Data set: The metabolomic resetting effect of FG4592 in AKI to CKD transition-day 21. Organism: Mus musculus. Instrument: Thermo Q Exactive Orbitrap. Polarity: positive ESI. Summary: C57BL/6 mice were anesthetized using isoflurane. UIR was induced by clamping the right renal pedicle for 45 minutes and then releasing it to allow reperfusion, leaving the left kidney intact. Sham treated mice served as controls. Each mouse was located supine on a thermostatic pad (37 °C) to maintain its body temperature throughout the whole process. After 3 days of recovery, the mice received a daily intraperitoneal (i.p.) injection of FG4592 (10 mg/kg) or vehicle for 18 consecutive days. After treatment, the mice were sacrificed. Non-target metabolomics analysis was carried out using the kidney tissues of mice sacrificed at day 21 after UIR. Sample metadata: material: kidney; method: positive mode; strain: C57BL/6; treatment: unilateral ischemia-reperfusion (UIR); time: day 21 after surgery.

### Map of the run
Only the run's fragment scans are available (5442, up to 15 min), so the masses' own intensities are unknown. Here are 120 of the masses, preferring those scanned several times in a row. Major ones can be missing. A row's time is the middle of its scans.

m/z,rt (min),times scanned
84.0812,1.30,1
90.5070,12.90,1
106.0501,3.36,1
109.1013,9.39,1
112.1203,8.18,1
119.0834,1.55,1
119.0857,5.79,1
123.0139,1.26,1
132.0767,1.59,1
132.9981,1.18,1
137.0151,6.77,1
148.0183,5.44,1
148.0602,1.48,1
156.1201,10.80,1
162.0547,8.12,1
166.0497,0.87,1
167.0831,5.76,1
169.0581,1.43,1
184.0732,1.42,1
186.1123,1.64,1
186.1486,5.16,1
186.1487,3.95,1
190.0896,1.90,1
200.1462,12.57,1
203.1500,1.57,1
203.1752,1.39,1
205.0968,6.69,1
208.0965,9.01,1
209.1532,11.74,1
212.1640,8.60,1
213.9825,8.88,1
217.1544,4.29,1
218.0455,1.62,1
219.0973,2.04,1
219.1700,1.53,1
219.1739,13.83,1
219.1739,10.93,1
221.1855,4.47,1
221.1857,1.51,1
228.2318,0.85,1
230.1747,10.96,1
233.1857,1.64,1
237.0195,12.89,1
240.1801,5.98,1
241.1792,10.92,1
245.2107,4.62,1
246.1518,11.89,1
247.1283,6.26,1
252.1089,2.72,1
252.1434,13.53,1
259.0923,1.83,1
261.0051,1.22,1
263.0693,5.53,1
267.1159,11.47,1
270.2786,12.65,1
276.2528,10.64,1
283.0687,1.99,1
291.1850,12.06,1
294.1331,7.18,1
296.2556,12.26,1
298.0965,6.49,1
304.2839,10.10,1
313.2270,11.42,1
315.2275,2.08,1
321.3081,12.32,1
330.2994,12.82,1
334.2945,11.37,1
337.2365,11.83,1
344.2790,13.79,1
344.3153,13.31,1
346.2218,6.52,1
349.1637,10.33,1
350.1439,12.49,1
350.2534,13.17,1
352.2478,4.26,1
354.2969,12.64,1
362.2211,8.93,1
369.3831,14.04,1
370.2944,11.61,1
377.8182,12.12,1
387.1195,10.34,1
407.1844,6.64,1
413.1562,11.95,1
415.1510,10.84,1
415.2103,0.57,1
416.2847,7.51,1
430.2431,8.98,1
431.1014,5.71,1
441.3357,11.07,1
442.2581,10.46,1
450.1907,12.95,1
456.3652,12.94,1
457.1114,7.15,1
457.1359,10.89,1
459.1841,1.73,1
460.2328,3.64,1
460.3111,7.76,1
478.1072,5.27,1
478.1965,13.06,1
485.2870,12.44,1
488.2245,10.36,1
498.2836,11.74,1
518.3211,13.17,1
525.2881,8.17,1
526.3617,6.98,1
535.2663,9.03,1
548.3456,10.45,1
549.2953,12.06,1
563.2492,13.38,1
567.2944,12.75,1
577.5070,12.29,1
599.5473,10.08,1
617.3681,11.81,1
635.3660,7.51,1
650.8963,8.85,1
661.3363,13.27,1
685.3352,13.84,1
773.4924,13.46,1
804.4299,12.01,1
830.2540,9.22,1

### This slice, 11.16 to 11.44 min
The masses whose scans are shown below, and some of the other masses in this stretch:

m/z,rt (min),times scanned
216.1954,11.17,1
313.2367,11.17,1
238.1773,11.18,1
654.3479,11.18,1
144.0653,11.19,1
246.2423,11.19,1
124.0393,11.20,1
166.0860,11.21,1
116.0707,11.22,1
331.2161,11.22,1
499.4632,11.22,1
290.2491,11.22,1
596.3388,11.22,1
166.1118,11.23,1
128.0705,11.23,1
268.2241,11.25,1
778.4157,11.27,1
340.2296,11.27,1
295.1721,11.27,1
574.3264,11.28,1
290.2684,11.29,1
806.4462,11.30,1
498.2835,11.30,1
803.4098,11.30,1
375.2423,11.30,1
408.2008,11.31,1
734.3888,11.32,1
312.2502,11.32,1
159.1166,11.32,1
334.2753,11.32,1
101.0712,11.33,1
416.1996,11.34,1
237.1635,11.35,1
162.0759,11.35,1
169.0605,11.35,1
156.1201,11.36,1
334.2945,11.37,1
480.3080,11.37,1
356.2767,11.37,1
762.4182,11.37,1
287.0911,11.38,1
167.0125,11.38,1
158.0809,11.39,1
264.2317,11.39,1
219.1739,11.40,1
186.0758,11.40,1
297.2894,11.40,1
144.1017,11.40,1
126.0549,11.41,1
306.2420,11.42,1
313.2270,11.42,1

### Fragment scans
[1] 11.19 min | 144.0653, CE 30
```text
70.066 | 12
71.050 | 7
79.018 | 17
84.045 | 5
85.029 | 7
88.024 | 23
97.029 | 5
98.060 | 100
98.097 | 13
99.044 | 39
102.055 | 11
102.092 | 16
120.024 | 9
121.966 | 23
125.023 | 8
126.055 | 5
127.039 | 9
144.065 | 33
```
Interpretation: Ion formula C6H10NO3+; adduct and structure open. (p = 0.98).
Peak assignments: 144.065: precursor | 127.039: C6H7O3+ | 126.055: C6H8NO2+ | 102.055: C4H8NO2+ | 99.044: C5H7O2+ | 98.060: C5H8NO+ | 97.029: C5H5O2+ | 85.029: C4H5O2+ | 84.045: C4H6NO+ | 79.018: C5H3O+ | 71.050: C4H7O+ | 70.066: C4H8N+

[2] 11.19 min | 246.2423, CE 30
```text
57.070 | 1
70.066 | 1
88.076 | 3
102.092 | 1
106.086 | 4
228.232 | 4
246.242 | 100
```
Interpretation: Ion formula C14H32NO2+; adduct and structure open. (p = 1.00).
Peak assignments: 246.242: precursor | 228.232: C14H30NO+ | 57.070: C4H9+

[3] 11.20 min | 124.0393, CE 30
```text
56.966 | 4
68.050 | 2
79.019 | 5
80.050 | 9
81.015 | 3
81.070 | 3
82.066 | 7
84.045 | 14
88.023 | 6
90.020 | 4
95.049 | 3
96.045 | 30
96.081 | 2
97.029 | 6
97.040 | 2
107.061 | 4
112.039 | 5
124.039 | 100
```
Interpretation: Ion formula C6H6NO2+; adduct and structure open. (p = 1.00).
Peak assignments: 124.039: precursor | 97.029: C5H5O2+ | 96.045: C5H6NO+ | 80.050: C5H6N+ | 79.019: C5H3O+ | 68.050: C4H6N+

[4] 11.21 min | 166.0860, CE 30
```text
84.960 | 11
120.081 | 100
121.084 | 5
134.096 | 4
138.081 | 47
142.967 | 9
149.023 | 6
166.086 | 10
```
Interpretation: Ion formula C9H12NO2+; adduct and structure open. (p = 0.99) The spectrum may be mixed.
Peak assignments: 166.086: precursor | 120.081: C8H10N+
Chance of each structure: 0.29 Cinnamic acid, O=C(O)C=Cc1ccccc1 as [M+NH4]+ | 0.09 Phenylalanine, NC(Cc1ccccc1)C(=O)O as [M+H]+ | 0.62 something else

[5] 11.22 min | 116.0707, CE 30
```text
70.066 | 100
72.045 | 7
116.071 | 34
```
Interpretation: Ion formula C5H10NO2+; adduct and structure open. (p = 1.00). Class: Carboxylic acids and derivatives.
Peak assignments: 116.071: precursor | 72.045: C3H6NO+ | 70.066: C4H8N+

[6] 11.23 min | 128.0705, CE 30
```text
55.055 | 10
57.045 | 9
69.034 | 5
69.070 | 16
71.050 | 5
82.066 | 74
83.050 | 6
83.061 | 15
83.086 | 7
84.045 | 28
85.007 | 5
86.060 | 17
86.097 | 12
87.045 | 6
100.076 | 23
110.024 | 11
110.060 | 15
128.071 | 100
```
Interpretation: Ion formula C6H10NO2+; adduct and structure open. (p = 1.00).
Peak assignments: 128.071: precursor | 110.060: C6H8NO+ | 100.076: C5H10NO+ | 87.045: C4H7O2+ | 86.060: C4H8NO+ | 84.045: C4H6NO+ | 83.050: C5H7O+ | 82.066: C5H8N+ | 71.050: C4H7O+ | 69.070: C5H9+ | 69.034: C4H5O+ | 55.055: C4H7+

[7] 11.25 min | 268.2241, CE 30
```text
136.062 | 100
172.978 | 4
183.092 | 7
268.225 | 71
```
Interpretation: Ion formula C14H31NNaO2+; adduct and structure open. This ion alone may not settle the call. Much of the strong signal is not assigned to this ion.

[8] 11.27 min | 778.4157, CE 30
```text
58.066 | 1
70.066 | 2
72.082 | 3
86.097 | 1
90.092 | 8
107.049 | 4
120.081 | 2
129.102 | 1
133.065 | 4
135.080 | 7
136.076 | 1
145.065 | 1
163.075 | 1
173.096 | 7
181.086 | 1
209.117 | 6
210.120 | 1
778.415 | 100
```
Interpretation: By mass alone: 136.076 C8H10NO+, 129.102 C6H13N2O+, 120.081 C8H10N+, 107.049 C7H7O+, 90.092 C4H12NO+, 86.097 C5H12N+, 70.066 C4H8N+. Possible markers: 120.081 (phenylalanine immonium), 86.097 (leucine or isoleucine immonium), 70.066 (proline immonium). No confident formula. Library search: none.

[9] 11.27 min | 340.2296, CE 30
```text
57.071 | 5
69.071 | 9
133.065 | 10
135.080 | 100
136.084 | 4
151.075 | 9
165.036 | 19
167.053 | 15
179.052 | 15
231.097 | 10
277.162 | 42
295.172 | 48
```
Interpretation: Ion formula C19H34NO2S+; adduct and structure open. (p = 0.91).
Peak assignments: 277.162: C17H25OS+ | 179.052: C10H11OS+ | 167.053: C9H11OS+ | 165.036: C9H9OS+ | 151.075: C9H11O2+ | 135.080: C9H11O+ | 133.065: C9H9O+ | 69.071: C5H9+ | 57.071: C4H9+

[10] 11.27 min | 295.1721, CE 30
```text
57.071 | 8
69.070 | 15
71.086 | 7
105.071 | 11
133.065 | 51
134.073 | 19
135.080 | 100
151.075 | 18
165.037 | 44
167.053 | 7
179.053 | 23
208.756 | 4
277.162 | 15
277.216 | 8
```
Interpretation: Tentative composition C17H27O2S+. (p = 0.79).
Peak assignments: 277.162: C17H25OS+ | 179.053: C10H11OS+ | 167.053: C9H11OS+ | 165.037: C9H9OS+ | 151.075: C9H11O2+ | 135.080: C9H11O+ | 134.073: C9H10O+• | 133.065: C9H9O+ | 105.071: C8H9+ | 71.086: C5H11+ | 69.070: C5H9+ | 57.071: C4H9+

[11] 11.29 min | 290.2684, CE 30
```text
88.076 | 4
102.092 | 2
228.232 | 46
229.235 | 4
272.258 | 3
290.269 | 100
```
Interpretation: C16H36NO3+; most likely C16H35NO3 as [M+H]+. No structure assigned. (p = 0.81).
Peak assignments: 290.269: precursor | 272.258: C16H34NO2+ | 228.232: C14H30NO+ | 102.092: C5H12NO+ | 88.076: C4H10NO+
Chance of each structure for C16H35NO3 [M+H]+: 0.23 N,N-bis(2-hydroxyethyl)dodecan-1-amine oxide, CCCCCCCCCCCC[N+]([O-])(CCO)CCO | 0.21 2-[decyl-[2-(2-hydroxyethoxy)ethyl]amino]ethanol, CCCCCCCCCCN(CCO)CCOCCO | 0.05 1-[bis(2-hydroxyethyl)amino]dodecan-2-ol, CCCCCCCCCCC(O)CN(CCO)CCO | 0.51 something else

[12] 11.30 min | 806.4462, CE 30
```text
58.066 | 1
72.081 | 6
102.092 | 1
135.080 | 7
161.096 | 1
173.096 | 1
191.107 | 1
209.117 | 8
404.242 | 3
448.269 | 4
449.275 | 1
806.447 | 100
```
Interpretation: By mass alone: 135.080 C9H11O+, 102.092 C5H12NO+, 72.081 C4H10N+. No confident formula. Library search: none.

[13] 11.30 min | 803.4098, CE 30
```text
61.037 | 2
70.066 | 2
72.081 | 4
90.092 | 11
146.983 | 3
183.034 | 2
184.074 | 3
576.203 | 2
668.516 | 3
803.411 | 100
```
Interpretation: By mass alone: 90.092 C4H12NO+, 72.081 C4H10N+, 70.066 C4H8N+. Possible markers: 70.066 (proline immonium). No confident formula. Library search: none.

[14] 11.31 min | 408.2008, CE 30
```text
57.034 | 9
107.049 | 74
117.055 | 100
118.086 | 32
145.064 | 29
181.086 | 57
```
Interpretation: Tentative composition C21H30NO7+. (p = 0.51).
Peak assignments: 181.086: C10H13O3+ | 145.064: C10H9O+ | 118.086: C5H12NO2+ | 117.055: C5H9O3+ | 107.049: C7H7O+ | 57.034: C3H5O+

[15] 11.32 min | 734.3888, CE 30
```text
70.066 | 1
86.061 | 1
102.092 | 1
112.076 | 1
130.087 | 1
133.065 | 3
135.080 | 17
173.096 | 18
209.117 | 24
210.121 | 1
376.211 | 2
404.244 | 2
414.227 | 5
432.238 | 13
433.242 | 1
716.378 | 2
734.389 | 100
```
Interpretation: By mass alone: 135.080 C9H11O+, 133.065 C9H9O+. Candidate ion formulas, none certain: C34H60N3O12S+ 0.33. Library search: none.

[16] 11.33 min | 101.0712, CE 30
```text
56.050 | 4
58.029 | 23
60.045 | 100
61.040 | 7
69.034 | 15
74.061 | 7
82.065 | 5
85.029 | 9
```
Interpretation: Ion formula C4H9N2O+; adduct and structure open. (p = 0.99).
Peak assignments: 74.061: C3H8NO+ | 60.045: C2H6NO+ | 58.029: C2H4NO+ | 56.050: C3H6N+

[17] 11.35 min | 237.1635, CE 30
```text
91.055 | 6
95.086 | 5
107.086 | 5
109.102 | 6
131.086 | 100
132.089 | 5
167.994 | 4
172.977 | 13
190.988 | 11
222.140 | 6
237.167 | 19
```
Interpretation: Ion formula C18H21+; adduct and structure open. (p = 0.99).
Peak assignments: 237.167: precursor | 131.086: C10H11+ | 109.102: C8H13+ | 107.086: C8H11+ | 95.086: C7H11+ | 91.055: C7H7+
Chance of each structure: 0.08 1,1-bis(3,5-dimethylphenyl)ethanol, Cc1cc(C)cc(C(C)(O)c2cc(C)cc(C)c2)c1 as [M+H-H2O]+ | 0.05 4-[1-(3,4-dimethylphenyl)ethenyl]-1,2-dimethylbenzene, C=C(c1ccc(C)c(C)c1)c1ccc(C)c(C)c1 as [M+H]+ | 0.04 1-[1-(3,5-dimethylphenyl)ethenyl]-3,5-dimethylbenzene, C=C(c1cc(C)cc(C)c1)c1cc(C)cc(C)c1 as [M+H]+ | 0.03 1,1-bis(2,5-dimethylphenyl)ethanol, Cc1ccc(C)c(C(C)(O)c2cc(C)ccc2C)c1 as [M+H-H2O]+ | 0.80 something else

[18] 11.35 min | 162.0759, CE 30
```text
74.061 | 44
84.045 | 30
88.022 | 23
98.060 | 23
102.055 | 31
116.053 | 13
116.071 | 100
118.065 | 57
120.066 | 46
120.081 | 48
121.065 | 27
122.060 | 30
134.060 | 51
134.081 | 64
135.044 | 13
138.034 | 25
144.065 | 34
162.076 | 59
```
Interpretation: C6H12NO4+; most likely C6H11NO4 as [M+H]+. No structure assigned. (p = 0.93). Class: Carboxylic acids and derivatives.
Peak assignments: 162.076: precursor | 144.065: C6H10NO3+ | 134.081: C5H12NO3+ | 120.066: C4H10NO3+ | 116.071: C5H10NO2+ | 102.055: C4H8NO2+ | 98.060: C5H8NO+ | 84.045: C4H6NO+ | 74.061: C3H8NO+

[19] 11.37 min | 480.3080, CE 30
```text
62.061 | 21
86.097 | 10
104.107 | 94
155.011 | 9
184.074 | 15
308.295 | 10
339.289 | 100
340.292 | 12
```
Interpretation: Ion formula C23H47NO7P+; adduct and structure open. (p = 1.00). Class: Glycerophospholipids.
Peak assignments: 308.295: C20H38NO+ | 184.074: C5H15NO4P+ | 155.011: C3H8O5P+ | 104.107: C5H14NO+ | 86.097: C5H12N+ | 62.061: C2H8NO+

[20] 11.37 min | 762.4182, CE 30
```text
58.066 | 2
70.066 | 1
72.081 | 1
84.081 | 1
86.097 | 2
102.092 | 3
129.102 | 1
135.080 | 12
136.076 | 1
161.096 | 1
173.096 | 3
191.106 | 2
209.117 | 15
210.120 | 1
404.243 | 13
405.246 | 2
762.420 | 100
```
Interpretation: By mass alone: 136.076 C8H10NO+, 135.080 C9H11O+, 129.102 C6H13N2O+, 102.092 C5H12NO+, 86.097 C5H12N+, 84.081 C5H10N+, 70.066 C4H8N+. No confident formula. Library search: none.

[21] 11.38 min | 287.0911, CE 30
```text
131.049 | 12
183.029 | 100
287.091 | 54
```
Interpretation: C16H15O5+; most likely C16H14O5 as [M+H]+. No structure assigned. (p = 0.98).
Peak assignments: 287.091: precursor | 183.029: C8H7O5+ | 131.049: C9H7O+

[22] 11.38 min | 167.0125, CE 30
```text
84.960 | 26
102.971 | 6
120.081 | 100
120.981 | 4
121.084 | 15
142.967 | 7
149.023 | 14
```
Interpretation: No confident formula. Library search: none. The spectrum may be mixed.

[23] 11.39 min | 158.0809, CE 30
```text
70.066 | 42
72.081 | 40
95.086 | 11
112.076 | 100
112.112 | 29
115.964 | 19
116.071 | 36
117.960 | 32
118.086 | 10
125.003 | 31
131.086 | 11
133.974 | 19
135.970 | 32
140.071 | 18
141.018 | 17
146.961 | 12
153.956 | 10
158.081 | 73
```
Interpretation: Ion formula C7H12NO3+; adduct and structure open. (p = 0.99).
Peak assignments: 158.081: precursor | 140.071: C7H10NO2+ | 116.071: C5H10NO2+ | 112.076: C6H10NO+ | 72.081: C4H10N+ | 70.066: C4H8N+
Chance of each structure for C7H11NO3 [M+H]+: 0.09 N-acetylproline, CC(=O)N1CCCC1C(=O)O | 0.04 2-[[(E)-pent-2-enoyl]amino]acetic acid, CCC=CC(=O)NCC(=O)O (in silico) | 0.87 something else

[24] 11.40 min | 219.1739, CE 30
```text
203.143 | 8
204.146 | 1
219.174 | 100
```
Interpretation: Ion formula C15H23O+; adduct and structure open. A better scan would help confirm this. (p = 0.95).
Peak assignments: 219.174: precursor | 203.143: C14H19O+

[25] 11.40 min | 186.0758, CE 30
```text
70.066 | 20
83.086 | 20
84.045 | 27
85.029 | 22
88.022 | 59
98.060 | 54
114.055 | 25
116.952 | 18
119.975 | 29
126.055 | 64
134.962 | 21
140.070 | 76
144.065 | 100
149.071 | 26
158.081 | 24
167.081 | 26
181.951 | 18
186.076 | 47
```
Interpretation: Ion formula C8H12NO4+; adduct and structure open. (p = 1.00).
Peak assignments: 186.076: precursor | 158.081: C7H12NO3+ | 144.065: C6H10NO3+ | 140.070: C7H10NO2+ | 126.055: C6H8NO2+ | 114.055: C5H8NO2+ | 98.060: C5H8NO+ | 85.029: C4H5O2+ | 84.045: C4H6NO+ | 83.086: C6H11+ | 70.066: C4H8N+

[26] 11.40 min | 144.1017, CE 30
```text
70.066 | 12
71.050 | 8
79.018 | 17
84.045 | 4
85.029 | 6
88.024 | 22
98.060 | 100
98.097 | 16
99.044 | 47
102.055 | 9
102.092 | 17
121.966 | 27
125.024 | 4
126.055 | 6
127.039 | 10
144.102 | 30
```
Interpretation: Ion formula C7H14NO2+; adduct and structure open. (p = 0.98).
Peak assignments: 144.102: precursor | 102.092: C5H12NO+ | 102.055: C4H8NO2+ | 99.044: C5H7O2+ | 98.097: C6H12N+ | 98.060: C5H8NO+ | 85.029: C4H5O2+ | 84.045: C4H6NO+ | 79.018: C5H3O+ | 71.050: C4H7O+ | 70.066: C4H8N+

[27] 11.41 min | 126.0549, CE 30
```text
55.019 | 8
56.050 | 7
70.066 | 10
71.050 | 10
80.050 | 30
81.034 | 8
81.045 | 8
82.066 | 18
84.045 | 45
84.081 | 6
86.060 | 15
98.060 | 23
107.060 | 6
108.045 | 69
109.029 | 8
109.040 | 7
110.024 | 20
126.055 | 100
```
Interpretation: Ion formula C6H8NO2+; adduct and structure open. (p = 1.00).
Peak assignments: 126.055: precursor | 110.024: C5H4NO2+ | 109.029: C6H5O2+ | 108.045: C6H6NO+ | 98.060: C5H8NO+ | 84.045: C4H6NO+ | 82.066: C5H8N+ | 81.034: C5H5O+ | 80.050: C5H6N+ | 71.050: C4H7O+ | 70.066: C4H8N+ | 56.050: C3H6N+ | 55.019: C3H3O+

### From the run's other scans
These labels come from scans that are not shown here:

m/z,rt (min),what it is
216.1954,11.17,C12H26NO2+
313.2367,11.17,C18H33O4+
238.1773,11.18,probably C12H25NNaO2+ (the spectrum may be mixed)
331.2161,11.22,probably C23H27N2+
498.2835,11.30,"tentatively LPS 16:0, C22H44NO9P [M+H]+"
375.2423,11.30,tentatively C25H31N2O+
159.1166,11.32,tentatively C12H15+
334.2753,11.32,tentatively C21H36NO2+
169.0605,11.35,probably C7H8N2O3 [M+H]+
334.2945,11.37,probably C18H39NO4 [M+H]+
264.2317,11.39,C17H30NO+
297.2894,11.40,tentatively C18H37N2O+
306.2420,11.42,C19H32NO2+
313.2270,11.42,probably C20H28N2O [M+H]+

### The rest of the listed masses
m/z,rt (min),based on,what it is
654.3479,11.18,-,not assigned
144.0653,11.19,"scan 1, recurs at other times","C6H10NO3+ (perhaps background, or a peak's tail)"
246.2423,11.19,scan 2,C14H32NO2+
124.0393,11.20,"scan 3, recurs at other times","C6H6NO2+ (perhaps background, or a peak's tail)"
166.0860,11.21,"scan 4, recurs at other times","C9H12NO2+ (the spectrum may be mixed) (perhaps background, or a peak's tail)"
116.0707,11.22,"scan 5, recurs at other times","C5H10NO2+ (perhaps background, or a peak's tail)"
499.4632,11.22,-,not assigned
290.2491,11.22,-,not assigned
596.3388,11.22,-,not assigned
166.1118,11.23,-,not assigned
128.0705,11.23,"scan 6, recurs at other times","C6H10NO2+ (perhaps background, or a peak's tail)"
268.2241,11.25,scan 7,probably C14H31NNaO2+ (the spectrum may be mixed)
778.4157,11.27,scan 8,not assigned
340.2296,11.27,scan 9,C19H34NO2S+
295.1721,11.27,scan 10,tentatively C17H27O2S+
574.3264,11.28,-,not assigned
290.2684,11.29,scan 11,probably C16H35NO3 [M+H]+
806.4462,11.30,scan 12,not assigned
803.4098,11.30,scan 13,not assigned
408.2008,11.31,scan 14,tentatively C21H30NO7+
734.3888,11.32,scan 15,not assigned
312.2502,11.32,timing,probably [M+Na]+ of the molecule that gives 290.2684 (C16H35NO3)
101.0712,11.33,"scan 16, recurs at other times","C4H9N2O+ (perhaps background, or a peak's tail)"
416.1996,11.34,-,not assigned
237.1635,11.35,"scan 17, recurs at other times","C18H21+ (perhaps background, or a peak's tail)"
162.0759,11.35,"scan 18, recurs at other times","probably C6H11NO4 [M+H]+ (perhaps background, or a peak's tail)"
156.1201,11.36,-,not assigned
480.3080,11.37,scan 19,C23H47NO7P+
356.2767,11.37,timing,probably [M+Na]+ of the molecule that gives 334.2945 (C18H39NO4)
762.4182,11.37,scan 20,not assigned
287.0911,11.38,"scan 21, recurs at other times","probably C16H14O5 [M+H]+ (perhaps background, or a peak's tail)"
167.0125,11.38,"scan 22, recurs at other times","not assigned (perhaps background, or a peak's tail)"
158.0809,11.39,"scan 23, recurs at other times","C7H12NO3+ (perhaps background, or a peak's tail)"
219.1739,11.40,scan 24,probably C15H23O+
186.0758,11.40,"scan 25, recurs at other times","C8H12NO4+ (perhaps background, or a peak's tail)"
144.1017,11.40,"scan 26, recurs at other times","C7H14NO2+ (perhaps background, or a peak's tail)"
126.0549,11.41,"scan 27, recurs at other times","C6H8NO2+ (perhaps background, or a peak's tail)"

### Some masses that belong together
- At 11.29 min, 2 masses probably come from one molecule, C16H35NO3: 290.2684 [M+H]+ and 312.2502 [M+Na]+.
- At 11.37 min, 2 masses probably come from one molecule, C18H39NO4: 334.2945 [M+H]+ and 356.2767 [M+Na]+.